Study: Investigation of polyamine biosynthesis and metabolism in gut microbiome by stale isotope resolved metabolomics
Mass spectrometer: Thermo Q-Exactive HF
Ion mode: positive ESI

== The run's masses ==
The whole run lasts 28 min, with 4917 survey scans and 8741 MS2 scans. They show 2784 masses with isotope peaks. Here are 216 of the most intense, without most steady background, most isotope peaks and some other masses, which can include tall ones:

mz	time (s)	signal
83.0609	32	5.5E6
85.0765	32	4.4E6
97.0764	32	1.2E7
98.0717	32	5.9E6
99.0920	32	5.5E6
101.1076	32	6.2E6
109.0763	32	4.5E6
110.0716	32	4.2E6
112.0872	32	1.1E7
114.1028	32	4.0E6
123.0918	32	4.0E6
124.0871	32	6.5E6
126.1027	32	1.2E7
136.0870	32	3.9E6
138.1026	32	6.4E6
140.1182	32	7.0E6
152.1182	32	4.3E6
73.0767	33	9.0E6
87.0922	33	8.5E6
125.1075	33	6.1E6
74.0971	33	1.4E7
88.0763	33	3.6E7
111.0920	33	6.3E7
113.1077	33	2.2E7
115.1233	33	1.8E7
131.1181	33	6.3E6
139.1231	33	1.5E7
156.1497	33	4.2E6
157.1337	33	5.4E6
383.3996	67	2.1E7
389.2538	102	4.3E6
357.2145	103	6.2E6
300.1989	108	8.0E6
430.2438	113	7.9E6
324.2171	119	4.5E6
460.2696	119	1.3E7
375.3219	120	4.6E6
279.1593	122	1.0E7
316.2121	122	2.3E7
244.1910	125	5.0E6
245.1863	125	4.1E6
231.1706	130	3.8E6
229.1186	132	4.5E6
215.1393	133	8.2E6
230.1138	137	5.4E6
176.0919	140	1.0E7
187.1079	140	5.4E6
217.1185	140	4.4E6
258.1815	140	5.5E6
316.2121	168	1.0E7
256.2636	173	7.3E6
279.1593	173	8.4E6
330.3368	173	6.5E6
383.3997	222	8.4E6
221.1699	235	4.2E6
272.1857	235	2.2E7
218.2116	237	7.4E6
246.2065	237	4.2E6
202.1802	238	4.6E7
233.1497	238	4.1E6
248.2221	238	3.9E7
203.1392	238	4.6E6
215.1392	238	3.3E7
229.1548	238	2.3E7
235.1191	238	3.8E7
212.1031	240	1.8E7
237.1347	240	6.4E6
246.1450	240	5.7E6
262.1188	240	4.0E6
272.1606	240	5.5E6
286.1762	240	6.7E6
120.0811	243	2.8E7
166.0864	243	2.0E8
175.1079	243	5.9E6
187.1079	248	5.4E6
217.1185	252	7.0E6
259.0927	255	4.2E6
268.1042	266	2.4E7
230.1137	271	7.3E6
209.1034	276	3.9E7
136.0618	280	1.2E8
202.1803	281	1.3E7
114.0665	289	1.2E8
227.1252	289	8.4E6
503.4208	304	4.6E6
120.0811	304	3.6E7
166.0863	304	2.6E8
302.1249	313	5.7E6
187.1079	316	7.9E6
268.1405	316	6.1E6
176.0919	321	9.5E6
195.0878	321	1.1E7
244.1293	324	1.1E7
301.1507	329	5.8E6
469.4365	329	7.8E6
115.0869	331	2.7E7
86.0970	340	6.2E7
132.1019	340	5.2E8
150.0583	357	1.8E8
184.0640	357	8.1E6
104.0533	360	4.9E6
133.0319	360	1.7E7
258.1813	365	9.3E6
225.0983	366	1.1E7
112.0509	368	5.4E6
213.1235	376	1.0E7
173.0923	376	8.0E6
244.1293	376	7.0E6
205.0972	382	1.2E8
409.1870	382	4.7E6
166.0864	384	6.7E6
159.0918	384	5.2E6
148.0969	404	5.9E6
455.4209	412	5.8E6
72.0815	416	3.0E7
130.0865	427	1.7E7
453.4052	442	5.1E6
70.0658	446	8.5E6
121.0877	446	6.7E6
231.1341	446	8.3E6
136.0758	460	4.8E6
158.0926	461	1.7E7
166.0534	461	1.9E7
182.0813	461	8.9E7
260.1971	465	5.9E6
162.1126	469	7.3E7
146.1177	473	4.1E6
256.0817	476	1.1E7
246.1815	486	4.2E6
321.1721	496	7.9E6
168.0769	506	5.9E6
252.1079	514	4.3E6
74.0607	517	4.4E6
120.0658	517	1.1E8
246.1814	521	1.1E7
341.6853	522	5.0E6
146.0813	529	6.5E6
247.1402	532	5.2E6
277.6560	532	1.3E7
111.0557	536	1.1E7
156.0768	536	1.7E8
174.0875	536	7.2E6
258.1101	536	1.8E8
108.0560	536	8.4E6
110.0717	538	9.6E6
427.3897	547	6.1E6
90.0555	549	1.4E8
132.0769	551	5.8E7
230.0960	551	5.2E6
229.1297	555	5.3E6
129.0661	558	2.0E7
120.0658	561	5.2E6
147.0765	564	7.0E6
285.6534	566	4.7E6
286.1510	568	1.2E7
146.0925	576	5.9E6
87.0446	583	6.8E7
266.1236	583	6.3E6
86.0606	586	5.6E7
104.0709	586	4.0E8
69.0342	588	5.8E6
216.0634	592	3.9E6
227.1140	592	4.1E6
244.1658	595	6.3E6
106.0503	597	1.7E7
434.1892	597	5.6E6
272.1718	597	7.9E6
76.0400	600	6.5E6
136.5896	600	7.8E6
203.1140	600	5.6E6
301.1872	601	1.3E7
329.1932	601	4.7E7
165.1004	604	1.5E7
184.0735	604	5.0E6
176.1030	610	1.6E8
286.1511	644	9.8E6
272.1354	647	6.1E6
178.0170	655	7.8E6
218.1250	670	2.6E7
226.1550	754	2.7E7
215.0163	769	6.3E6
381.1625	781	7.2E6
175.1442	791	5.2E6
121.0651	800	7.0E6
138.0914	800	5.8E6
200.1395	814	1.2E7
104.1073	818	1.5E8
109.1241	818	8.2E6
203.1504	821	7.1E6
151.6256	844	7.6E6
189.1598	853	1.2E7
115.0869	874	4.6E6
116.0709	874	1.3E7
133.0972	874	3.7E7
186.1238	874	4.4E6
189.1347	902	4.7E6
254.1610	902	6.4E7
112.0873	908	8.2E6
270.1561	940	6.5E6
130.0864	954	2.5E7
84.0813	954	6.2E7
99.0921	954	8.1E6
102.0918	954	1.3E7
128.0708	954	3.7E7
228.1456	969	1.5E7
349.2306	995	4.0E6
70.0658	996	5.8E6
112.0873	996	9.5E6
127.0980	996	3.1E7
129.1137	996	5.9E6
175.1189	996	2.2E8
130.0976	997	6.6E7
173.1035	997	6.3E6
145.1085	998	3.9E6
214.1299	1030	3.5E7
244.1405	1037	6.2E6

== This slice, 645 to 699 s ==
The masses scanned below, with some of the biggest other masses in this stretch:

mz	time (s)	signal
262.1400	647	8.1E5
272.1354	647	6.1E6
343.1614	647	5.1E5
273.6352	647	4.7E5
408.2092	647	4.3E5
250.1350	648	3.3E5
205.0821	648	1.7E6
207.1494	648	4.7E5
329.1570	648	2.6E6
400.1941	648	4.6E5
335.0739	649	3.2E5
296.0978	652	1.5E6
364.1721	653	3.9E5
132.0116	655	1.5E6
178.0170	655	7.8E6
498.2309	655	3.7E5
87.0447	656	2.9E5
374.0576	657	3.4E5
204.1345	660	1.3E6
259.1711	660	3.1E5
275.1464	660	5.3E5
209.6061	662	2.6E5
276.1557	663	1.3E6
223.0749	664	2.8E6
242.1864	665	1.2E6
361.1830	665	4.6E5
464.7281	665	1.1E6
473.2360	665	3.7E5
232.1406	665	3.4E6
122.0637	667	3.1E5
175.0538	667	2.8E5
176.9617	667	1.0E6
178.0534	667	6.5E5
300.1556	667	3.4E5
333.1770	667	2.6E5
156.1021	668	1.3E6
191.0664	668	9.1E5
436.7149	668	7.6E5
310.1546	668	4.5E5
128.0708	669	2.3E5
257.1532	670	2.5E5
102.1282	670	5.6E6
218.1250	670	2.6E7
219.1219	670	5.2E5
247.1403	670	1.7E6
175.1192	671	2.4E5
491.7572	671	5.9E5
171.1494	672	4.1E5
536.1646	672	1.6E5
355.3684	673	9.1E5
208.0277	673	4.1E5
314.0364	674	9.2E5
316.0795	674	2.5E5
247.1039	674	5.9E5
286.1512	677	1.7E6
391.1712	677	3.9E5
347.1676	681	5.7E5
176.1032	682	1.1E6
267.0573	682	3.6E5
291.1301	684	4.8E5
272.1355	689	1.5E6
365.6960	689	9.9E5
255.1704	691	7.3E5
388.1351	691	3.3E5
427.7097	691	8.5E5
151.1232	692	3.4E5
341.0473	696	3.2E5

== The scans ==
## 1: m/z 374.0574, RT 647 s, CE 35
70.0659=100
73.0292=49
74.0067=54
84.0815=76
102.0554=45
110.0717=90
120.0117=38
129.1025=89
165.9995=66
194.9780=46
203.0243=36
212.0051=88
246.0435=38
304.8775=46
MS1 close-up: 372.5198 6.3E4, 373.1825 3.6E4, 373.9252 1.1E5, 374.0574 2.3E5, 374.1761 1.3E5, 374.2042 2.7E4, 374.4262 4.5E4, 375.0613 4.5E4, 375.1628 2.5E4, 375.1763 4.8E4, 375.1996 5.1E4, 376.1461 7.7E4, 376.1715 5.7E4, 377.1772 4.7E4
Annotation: Losses from the precursor: C6H10O5 to 212.0051. Low-mass fragments fit 129.1025 C6H13N2O+, 110.0717 C5H8N3+, 102.0554 C4H8NO2+, 84.0815 C5H10N+, 73.0292 C3H5O2+, 70.0659 C4H8N+. Possible markers: 110.0717 (histidine immonium), 84.0815 (lysine or pipecolate immonium), 70.0659 (proline immonium). Candidate ion formulas, none certain: C14H17ClN3O5S+ 0.13. The spectrum may be mixed.

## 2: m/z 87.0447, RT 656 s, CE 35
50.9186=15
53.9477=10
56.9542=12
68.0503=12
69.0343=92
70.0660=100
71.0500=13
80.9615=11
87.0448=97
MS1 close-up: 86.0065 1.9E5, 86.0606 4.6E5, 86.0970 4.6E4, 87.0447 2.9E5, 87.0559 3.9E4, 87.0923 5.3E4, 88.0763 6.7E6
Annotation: Losses from the precursor: H2O to 69.0343. Low-mass fragments fit 69.0343 C4H5O+.

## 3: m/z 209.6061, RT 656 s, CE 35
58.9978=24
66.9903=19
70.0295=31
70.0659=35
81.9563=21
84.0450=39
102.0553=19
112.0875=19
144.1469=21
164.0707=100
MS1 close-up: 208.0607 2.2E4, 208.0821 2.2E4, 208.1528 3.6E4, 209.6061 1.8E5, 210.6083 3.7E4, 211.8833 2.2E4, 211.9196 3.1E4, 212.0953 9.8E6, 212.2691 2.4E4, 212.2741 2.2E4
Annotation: No annotation.

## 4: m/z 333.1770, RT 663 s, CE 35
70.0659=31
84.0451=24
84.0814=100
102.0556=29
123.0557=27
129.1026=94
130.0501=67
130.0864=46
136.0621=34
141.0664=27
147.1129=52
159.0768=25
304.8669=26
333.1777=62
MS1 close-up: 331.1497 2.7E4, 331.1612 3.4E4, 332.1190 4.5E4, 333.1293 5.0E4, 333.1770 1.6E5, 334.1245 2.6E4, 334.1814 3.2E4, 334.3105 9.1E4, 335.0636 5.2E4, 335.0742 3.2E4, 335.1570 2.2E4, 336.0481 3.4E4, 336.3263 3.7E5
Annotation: Tentatively Gly-Glu-Lys, NCCCCC(NC(=O)C(CCC(=O)O)NC(=O)CN)C(=O)O or a related isomer (C13H24N4O6, [M+H]+).
Peaks:
- 333.1777 = C13H25N4O6+ (precursor)
- 159.0768 = C6H11N2O3+
- 147.1129 = C6H15N2O2+
- 141.0664 = C6H9N2O2+
- 130.0864 = C6H12NO2+
- 130.0501 = C5H8NO3+
- 129.1026 = C6H13N2O+
- 123.0557 = C6H7N2O+
- 102.0556 = C4H8NO2+
- 84.0814 = C5H10N+
- 84.0451 = C4H6NO+
- 70.0659 = C4H8N+
Ranked candidates for C13H24N4O6 [M+H]+:
- 0.41 Gly-Glu-Lys, NCCCCC(NC(=O)C(CCC(=O)O)NC(=O)CN)C(=O)O
- 0.59 other

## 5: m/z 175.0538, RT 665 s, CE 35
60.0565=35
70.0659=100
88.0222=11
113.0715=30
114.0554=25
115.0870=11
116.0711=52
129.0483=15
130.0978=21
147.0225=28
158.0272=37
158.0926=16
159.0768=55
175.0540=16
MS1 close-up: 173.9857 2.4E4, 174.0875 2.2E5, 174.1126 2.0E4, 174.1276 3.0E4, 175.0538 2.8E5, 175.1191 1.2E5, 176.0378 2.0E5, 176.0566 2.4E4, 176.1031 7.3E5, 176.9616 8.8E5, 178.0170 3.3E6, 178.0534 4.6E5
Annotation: C6H11N2O2S+; most likely C6H10N2O2S as [M+H]+. No structure assigned. Likely class: Carboxylic acids and derivatives.
Peaks:
- 175.0540 = C6H11N2O2S+ (precursor)
- 158.0272 = C6H8NO2S+
- 147.0225 = C4H7N2O2S+
- 129.0483 = C5H9N2S+
- 116.0711 = C5H10NO2+
- 115.0870 = C5H11N2O+
- 114.0554 = C5H8NO2+
- 113.0715 = C5H9N2O+
- 88.0222 = C3H6NS+
- 70.0659 = C4H8N+

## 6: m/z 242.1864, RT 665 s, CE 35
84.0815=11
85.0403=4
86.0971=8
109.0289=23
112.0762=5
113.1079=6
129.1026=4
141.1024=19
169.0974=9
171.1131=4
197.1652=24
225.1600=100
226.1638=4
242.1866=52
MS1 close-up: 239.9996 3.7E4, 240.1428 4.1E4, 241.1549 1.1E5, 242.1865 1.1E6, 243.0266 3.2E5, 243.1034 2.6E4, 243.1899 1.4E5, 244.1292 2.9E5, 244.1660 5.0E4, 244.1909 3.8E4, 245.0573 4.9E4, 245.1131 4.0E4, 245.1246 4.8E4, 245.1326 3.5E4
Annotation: C12H24N3O2+; most likely C12H23N3O2 as [M+H]+. No structure assigned.
Peaks:
- 242.1866 = C12H24N3O2+ (precursor)
- 225.1600 = C12H21N2O2+
- 197.1652 = C11H21N2O+
- 171.1131 = C8H15N2O2+
- 169.0974 = C8H13N2O2+
- 141.1024 = C7H13N2O+
- 113.1079 = C6H13N2+
- 112.0762 = C6H10NO+
- 109.0289 = C6H5O2+
- 86.0971 = C5H12N+
- 85.0403 = C3H5N2O+
- 84.0815 = C5H10N+
Ranked candidates for C12H23N3O2 [M+H]+:
- 0.40 3-(4-aminobutyl)-6-(2-methylpropyl)piperazine-2,5-dione, CC(C)CC1NC(=O)C(CCCCN)NC1=O
- 0.10 3-(4-aminobutyl)-6-[(2S)-butan-2-yl]piperazine-2,5-dione, CCC(C)C1NC(=O)C(CCCCN)NC1=O (in silico)
- 0.50 other

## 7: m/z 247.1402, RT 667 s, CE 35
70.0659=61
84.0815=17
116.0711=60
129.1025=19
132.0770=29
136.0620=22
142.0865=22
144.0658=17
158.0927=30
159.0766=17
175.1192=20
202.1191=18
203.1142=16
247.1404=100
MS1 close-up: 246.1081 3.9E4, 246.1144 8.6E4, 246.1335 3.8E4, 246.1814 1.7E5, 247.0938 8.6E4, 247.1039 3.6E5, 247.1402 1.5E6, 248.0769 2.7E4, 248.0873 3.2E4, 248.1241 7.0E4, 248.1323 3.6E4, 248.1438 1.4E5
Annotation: C9H19N4O4+; most likely C9H18N4O4 as [M+H]+. No structure assigned. Likely class: Carboxylic acids and derivatives.
Peaks:
- 247.1404 = C9H19N4O4+ (precursor)
- 203.1142 = C7H15N4O3+
- 202.1191 = C8H16N3O3+
- 175.1192 = C6H15N4O2+
- 159.0766 = C6H11N2O3+
- 158.0927 = C6H12N3O2+
- 144.0658 = C6H10NO3+
- 142.0865 = C7H12NO2+
- 132.0770 = C4H10N3O2+
- 129.1025 = C6H13N2O+
- 116.0711 = C5H10NO2+
- 84.0815 = C5H10N+
- 70.0659 = C4H8N+

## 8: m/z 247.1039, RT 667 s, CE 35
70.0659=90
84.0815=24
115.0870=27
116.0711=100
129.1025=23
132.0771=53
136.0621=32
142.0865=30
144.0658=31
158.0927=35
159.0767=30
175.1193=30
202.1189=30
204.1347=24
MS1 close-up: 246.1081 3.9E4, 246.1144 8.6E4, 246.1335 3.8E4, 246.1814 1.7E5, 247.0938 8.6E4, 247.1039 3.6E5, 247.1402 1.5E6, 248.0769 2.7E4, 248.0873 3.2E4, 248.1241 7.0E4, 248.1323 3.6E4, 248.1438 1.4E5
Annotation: C8H15N4O5+; most likely C8H14N4O5 as [M+H]+. No structure assigned.
Peaks:
- 175.1193 = C6H15N4O2+
- 159.0767 = C6H11N2O3+
- 158.0927 = C6H12N3O2+
- 144.0658 = C6H10NO3+
- 142.0865 = C7H12NO2+
- 132.0771 = C4H10N3O2+
- 129.1025 = C6H13N2O+
- 116.0711 = C5H10NO2+
- 115.0870 = C5H11N2O+
- 84.0815 = C5H10N+
- 70.0659 = C4H8N+

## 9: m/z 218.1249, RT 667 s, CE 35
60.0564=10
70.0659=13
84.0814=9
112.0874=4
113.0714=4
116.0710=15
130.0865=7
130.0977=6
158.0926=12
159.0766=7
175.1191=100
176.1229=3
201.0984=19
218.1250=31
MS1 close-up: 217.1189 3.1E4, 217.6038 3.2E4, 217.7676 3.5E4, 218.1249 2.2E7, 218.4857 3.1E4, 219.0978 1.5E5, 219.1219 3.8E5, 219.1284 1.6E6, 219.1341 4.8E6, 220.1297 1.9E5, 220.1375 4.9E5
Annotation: C7H16N5O3+; most likely C7H15N5O3 as [M+H]+. No structure assigned. Likely class: Carboxylic acids and derivatives.
Peaks:
- 218.1250 = C7H16N5O3+ (precursor)
- 201.0984 = C7H13N4O3+
- 175.1191 = C6H15N4O2+
- 159.0766 = C6H11N2O3+
- 158.0926 = C6H12N3O2+
- 130.0977 = C5H12N3O+
- 116.0710 = C5H10NO2+
- 112.0874 = C5H10N3+
- 84.0814 = C5H10N+
- 70.0659 = C4H8N+
Ranked candidates for C7H15N5O3 [M+H]+:
- 0.49 NC(=O)NC(CCCN=C(N)N)C(=O)O
- 0.51 other

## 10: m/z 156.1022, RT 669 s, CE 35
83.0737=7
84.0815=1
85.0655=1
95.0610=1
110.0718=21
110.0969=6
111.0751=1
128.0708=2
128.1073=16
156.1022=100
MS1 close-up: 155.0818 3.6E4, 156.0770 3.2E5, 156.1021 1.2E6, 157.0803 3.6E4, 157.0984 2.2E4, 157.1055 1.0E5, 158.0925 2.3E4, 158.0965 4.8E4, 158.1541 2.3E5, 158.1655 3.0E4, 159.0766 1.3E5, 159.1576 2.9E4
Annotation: Ion formula probably C8H14NO2+.
Peaks:
- 156.1022 = C8H14NO2+ (precursor)
- 128.1073 = C7H14NO+
- 128.0708 = C6H10NO2+
- 110.0969 = C7H12N+
- 85.0655 = C5H9O+
- 84.0815 = C5H10N+
Ranked candidates for C8H15NO3 [M+H-H2O]+:
- 0.25 CC(=O)CC(C)NC(C)C(=O)O
- 0.75 other

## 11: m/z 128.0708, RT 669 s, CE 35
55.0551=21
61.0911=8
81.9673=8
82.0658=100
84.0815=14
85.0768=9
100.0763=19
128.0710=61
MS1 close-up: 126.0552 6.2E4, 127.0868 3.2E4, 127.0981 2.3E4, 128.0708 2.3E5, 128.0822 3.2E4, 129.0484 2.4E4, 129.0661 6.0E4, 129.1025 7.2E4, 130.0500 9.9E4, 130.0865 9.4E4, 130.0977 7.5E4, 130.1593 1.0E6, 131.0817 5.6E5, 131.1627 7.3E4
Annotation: The ion is C6H10NO2+.
Peaks:
- 128.0710 = C6H10NO2+ (precursor)
- 100.0763 = C5H10NO+
- 84.0815 = C5H10N+
- 82.0658 = C5H8N+
- 55.0551 = C4H7+

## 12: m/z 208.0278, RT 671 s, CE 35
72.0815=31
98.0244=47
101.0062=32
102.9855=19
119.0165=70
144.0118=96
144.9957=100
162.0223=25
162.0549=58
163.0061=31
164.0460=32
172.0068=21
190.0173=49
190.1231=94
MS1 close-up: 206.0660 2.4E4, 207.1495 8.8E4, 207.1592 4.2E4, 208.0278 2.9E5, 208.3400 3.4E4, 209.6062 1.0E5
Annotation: C6H10NO5S+; most likely C6H9NO5S as [M+H]+. No structure assigned.
Peaks:
- 190.0173 = C6H8NO4S+
- 172.0068 = C6H6NO3S+
- 163.0061 = C5H7O4S+
- 162.0223 = C5H8NO3S+
- 144.9957 = C5H5O3S+
- 144.0118 = C5H6NO2S+
- 119.0165 = C4H7O2S+
- 102.9855 = C3H3O2S+
- 101.0062 = C4H5OS+
- 98.0244 = C4H4NO2+
- 72.0815 = C4H10N+

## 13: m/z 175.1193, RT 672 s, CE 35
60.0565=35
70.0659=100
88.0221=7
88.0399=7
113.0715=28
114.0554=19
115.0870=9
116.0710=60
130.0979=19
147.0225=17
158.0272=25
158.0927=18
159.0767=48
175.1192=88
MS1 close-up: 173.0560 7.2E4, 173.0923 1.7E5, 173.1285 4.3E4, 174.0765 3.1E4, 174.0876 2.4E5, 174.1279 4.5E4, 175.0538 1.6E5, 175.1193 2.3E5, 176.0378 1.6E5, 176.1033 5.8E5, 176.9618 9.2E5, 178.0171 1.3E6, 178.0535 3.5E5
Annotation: The ion is C6H15N4O2+. Likely class: Carboxylic acids and derivatives. Possibly formed in the source.
Peaks:
- 175.1192 = C6H15N4O2+ (precursor)
- 158.0927 = C6H12N3O2+
- 130.0979 = C5H12N3O+
- 116.0710 = C5H10NO2+
- 115.0870 = C5H11N2O+
- 114.0554 = C5H8NO2+
- 113.0715 = C5H9N2O+
- 88.0399 = C3H6NO2+
- 70.0659 = C4H8N+

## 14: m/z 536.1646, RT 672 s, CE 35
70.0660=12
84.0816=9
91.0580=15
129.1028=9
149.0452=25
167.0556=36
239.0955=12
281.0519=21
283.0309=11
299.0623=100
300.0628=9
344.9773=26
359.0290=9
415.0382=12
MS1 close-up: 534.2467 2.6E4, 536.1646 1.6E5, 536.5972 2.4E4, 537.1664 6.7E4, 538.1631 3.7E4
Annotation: Low-mass fragments fit 149.0452 C5H9O5+, 129.1028 C6H13N2O+, 84.0816 C5H10N+.

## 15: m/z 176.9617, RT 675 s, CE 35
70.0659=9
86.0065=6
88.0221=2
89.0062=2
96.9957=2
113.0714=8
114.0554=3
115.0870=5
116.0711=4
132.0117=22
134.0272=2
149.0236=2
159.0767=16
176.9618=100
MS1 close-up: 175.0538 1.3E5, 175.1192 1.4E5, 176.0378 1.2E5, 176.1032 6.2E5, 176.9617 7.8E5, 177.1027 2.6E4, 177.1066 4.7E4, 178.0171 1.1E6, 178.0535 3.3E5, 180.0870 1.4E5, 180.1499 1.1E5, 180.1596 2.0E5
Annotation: Not annotated.

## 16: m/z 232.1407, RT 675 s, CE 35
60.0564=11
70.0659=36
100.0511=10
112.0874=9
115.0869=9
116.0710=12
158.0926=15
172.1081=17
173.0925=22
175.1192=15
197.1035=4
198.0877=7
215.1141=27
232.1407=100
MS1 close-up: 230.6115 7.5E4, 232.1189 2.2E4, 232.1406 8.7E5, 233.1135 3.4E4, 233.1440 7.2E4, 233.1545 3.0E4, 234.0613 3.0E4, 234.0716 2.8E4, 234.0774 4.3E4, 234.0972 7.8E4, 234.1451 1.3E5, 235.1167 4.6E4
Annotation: Tentatively Gly-Arg, N=C(N)NCCCC(NC(=O)CN)C(=O)O or a related isomer (C8H17N5O3, [M+H]+). Likely class: Carboxylic acids and derivatives.
Peaks:
- 232.1407 = C8H18N5O3+ (precursor)
- 215.1141 = C8H15N4O3+
- 197.1035 = C8H13N4O2+
- 175.1192 = C6H15N4O2+
- 173.0925 = C7H13N2O3+
- 172.1081 = C7H14N3O2+
- 158.0926 = C6H12N3O2+
- 116.0710 = C5H10NO2+
- 115.0869 = C5H11N2O+
- 112.0874 = C5H10N3+
- 100.0511 = C3H6N3O+
- 70.0659 = C4H8N+

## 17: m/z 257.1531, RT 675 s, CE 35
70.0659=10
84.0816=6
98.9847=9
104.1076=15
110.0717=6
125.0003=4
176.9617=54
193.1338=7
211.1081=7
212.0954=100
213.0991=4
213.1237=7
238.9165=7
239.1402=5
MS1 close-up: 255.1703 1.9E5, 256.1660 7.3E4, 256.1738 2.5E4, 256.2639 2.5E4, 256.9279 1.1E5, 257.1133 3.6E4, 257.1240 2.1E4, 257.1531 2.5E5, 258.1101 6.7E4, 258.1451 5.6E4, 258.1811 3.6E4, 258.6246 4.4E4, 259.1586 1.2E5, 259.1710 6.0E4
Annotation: Losses from the precursor: C2H7N to 212.0954. Low-mass fragments fit 110.0717 C5H8N3+, 104.1076 C5H14NO+, 84.0816 C5H10N+, 70.0659 C4H8N+. Possible markers: 104.1076 (choline).

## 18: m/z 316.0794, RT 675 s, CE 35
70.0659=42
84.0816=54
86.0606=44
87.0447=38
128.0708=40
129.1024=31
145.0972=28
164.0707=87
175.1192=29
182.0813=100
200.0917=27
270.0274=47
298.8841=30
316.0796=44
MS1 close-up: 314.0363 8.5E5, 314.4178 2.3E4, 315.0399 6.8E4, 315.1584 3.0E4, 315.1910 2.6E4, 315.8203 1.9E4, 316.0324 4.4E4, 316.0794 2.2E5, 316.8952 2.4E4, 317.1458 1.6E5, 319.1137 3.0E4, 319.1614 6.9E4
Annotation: Low-mass fragments fit 145.0972 C6H13N2O2+, 129.1024 C6H13N2O+, 128.0708 C6H10NO2+, 87.0447 C4H7O2+, 86.0606 C4H8NO+, 84.0816 C5H10N+, 70.0659 C4H8N+. Possible markers: 84.0816 (lysine or pipecolate immonium), 70.0659 (proline immonium). Candidate ion formulas, none certain: C11H19KNO7+ 0.20.

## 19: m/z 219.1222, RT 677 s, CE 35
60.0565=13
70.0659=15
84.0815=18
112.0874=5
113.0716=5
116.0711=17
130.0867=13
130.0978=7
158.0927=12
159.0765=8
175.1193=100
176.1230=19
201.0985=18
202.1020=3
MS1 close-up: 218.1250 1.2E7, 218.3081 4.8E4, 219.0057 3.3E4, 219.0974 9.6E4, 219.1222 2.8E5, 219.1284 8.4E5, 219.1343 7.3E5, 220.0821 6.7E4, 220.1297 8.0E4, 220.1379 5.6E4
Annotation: Low-mass fragments fit 159.0765 C6H11N2O3+, 158.0927 C6H12N3O2+, 130.0978 C5H12N3O+, 84.0815 C5H10N+, 70.0659 C4H8N+. Possible markers: 84.0815 (lysine or pipecolate immonium). The spectrum may be mixed.

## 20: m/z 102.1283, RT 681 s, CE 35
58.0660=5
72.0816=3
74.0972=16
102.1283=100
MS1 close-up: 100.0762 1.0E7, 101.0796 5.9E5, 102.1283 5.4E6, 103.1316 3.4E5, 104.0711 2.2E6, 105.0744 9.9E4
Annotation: [M+H]+ of C6H15N; best candidate, uncertain: Triethylamine, CCN(CC)CC. Likely class: Organonitrogen compounds.
Peaks:
- 102.1283 = C6H16N+ (precursor)
- 74.0972 = C4H12N+
- 72.0816 = C4H10N+
- 58.0660 = C3H8N+
Ranked candidates for C6H15N [M+H]+:
- 0.55 Triethylamine, CCN(CC)CC
- 0.45 other

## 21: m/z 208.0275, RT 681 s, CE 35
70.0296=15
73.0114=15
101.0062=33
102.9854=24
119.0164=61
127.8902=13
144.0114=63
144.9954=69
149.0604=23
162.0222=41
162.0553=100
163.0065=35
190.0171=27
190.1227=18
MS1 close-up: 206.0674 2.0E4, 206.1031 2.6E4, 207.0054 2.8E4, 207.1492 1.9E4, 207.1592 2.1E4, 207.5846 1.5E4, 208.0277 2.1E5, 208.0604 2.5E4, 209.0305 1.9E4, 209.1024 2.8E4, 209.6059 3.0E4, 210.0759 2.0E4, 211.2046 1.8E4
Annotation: C6H10NO5S+; most likely C6H9NO5S as [M+H]+. No structure assigned.
Peaks:
- 190.0171 = C6H8NO4S+
- 163.0065 = C5H7O4S+
- 162.0222 = C5H8NO3S+
- 144.9954 = C5H5O3S+
- 144.0114 = C5H6NO2S+
- 119.0164 = C4H7O2S+
- 102.9854 = C3H3O2S+
- 101.0062 = C4H5OS+
- 73.0114 = C3H5S+
- 70.0296 = C3H4NO+

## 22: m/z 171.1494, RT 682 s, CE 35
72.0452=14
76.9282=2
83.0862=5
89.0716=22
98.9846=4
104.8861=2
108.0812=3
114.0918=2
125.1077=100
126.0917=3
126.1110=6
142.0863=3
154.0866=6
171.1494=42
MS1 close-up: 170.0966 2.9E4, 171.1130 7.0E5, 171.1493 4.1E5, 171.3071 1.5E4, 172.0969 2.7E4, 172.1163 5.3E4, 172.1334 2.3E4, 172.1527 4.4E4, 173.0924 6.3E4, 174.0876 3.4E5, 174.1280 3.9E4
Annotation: C9H19N2O+; most likely C9H18N2O as [M+H]+. No structure assigned. The spectrum may be mixed.
Peaks:
- 171.1494 = C9H19N2O+ (precursor)
- 125.1077 = C7H13N2+
- 89.0716 = C3H9N2O+
- 83.0862 = C6H11+
- 72.0452 = C3H6NO+

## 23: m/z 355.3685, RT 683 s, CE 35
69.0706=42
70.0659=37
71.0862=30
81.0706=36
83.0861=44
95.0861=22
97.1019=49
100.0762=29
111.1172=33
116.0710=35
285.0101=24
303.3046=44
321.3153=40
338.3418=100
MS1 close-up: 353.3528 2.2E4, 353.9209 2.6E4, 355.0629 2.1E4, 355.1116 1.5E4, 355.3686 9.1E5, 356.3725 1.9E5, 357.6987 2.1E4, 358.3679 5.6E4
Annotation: The ion is C22H47N2O+.
Peaks:
- 111.1172 = C8H15+
- 100.0762 = C5H10NO+
- 97.1019 = C7H13+
- 95.0861 = C7H11+
- 83.0861 = C6H11+
- 81.0706 = C6H9+
- 71.0862 = C5H11+
- 70.0659 = C4H8N+
- 69.0706 = C5H9+

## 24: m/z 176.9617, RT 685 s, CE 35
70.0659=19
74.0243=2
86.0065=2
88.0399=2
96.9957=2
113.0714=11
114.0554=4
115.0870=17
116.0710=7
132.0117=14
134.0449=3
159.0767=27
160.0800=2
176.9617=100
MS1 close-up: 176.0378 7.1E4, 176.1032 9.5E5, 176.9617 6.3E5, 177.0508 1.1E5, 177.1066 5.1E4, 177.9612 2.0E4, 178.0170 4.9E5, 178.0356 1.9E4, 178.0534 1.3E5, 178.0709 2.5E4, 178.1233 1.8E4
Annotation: No confident match or formula.

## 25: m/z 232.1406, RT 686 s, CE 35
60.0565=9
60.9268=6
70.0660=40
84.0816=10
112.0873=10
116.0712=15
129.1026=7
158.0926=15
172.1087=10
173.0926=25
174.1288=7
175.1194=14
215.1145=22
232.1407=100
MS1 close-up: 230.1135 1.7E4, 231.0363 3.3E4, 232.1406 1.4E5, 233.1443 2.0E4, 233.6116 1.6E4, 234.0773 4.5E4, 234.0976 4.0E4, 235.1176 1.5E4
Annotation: Tentatively Gly-Arg, N=C(N)NCCCC(NC(=O)CN)C(=O)O or a related isomer (C8H17N5O3, [M+H]+). Likely class: Carboxylic acids and derivatives.
Peaks:
- 232.1407 = C8H18N5O3+ (precursor)
- 215.1145 = C8H15N4O3+
- 175.1194 = C6H15N4O2+
- 173.0926 = C7H13N2O3+
- 172.1087 = C7H14N3O2+
- 158.0926 = C6H12N3O2+
- 129.1026 = C6H13N2O+
- 116.0712 = C5H10NO2+
- 112.0873 = C5H10N3+
- 84.0816 = C5H10N+
- 70.0660 = C4H8N+

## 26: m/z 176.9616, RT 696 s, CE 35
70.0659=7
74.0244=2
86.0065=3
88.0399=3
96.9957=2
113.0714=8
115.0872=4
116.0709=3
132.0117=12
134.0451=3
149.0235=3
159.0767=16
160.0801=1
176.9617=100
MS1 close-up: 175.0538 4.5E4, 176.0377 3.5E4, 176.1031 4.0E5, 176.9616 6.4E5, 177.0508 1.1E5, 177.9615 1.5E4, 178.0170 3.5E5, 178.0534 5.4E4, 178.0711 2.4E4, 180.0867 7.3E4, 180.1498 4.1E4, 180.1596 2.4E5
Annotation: No annotation.

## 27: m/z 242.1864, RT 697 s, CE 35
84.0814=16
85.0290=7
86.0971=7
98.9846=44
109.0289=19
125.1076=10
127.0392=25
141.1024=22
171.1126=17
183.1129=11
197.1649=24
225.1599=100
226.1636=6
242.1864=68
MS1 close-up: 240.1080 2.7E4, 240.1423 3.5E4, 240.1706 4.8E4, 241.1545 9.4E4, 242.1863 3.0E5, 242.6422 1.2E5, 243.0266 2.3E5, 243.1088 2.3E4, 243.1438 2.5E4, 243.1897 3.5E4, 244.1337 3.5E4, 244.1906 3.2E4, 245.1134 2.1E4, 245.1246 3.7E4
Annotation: C12H24N3O2+; most likely C12H23N3O2 as [M+H]+. No structure assigned.
Peaks:
- 242.1864 = C12H24N3O2+ (precursor)
- 225.1599 = C12H21N2O2+
- 197.1649 = C11H21N2O+
- 183.1129 = C9H15N2O2+
- 171.1126 = C8H15N2O2+
- 141.1024 = C7H13N2O+
- 125.1076 = C7H13N2+
- 109.0289 = C6H5O2+
- 86.0971 = C5H12N+
- 85.0290 = C4H5O2+
- 84.0814 = C5H10N+
Ranked candidates for C12H23N3O2 [M+H]+:
- 0.13 3-(4-aminobutyl)-6-(2-methylpropyl)piperazine-2,5-dione, CC(C)CC1NC(=O)C(CCCCN)NC1=O
- 0.87 other

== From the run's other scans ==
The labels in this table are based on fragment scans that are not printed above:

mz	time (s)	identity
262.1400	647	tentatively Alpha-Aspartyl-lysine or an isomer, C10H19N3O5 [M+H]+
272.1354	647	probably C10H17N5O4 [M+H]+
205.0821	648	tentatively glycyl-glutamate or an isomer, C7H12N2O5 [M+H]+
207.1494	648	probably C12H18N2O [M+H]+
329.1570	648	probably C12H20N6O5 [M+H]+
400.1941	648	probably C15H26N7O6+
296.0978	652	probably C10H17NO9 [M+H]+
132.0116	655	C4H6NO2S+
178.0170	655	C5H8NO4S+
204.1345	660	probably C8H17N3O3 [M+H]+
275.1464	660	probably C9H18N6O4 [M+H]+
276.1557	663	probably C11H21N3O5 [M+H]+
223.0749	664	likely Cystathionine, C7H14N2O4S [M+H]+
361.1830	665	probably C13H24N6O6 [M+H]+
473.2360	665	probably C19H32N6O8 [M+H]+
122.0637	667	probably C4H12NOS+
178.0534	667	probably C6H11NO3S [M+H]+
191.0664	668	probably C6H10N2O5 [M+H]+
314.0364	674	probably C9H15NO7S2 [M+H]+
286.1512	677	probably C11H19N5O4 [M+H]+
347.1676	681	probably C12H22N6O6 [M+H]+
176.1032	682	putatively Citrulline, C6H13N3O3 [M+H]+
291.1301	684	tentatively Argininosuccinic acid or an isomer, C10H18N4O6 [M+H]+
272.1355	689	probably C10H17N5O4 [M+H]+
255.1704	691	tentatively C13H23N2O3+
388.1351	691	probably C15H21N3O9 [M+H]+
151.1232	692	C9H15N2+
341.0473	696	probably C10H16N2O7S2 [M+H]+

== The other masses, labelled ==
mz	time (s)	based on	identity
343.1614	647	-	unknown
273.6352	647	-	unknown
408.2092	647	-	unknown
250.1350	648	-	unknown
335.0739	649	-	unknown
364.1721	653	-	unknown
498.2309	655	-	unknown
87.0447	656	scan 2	unknown
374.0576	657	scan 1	unknown
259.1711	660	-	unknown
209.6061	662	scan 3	unknown
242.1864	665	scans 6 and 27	probably C12H23N3O2 [M+H]+
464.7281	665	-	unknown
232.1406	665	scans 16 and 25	tentatively Gly-Arg or an isomer, C8H17N5O3 [M+H]+
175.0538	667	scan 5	probably C6H10N2O2S [M+H]+
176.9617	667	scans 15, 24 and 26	unknown
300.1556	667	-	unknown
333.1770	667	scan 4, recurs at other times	tentatively Gly-Glu-Lys or an isomer, C13H24N4O6 [M+H]+ (perhaps background, or a peak's tail)
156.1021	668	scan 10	tentatively C8H14NO2+
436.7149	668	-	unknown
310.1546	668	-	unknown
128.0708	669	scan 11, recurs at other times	C6H10NO2+ (perhaps background, or a peak's tail)
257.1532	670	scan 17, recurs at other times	unknown (perhaps background, or a peak's tail)
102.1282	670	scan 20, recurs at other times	tentatively Triethylamine, C6H15N [M+H]+, usually a lab contaminant (perhaps background, or a peak's tail)
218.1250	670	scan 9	probably C7H15N5O3 [M+H]+
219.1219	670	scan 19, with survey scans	probably an isotope peak of 218.1250
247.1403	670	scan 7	probably C9H18N4O4 [M+H]+
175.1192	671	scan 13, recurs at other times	C6H15N4O2+ (perhaps background, or a peak's tail)
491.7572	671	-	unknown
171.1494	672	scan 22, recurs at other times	probably C9H18N2O [M+H]+ (the spectrum may be mixed) (perhaps background, or a peak's tail)
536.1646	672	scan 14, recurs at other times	unknown (perhaps background, or a peak's tail)
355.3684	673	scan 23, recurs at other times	C22H47N2O+ (perhaps background, or a peak's tail)
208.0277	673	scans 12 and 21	probably C6H9NO5S [M+H]+
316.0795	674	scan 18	unknown
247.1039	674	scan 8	probably C8H14N4O5 [M+H]+
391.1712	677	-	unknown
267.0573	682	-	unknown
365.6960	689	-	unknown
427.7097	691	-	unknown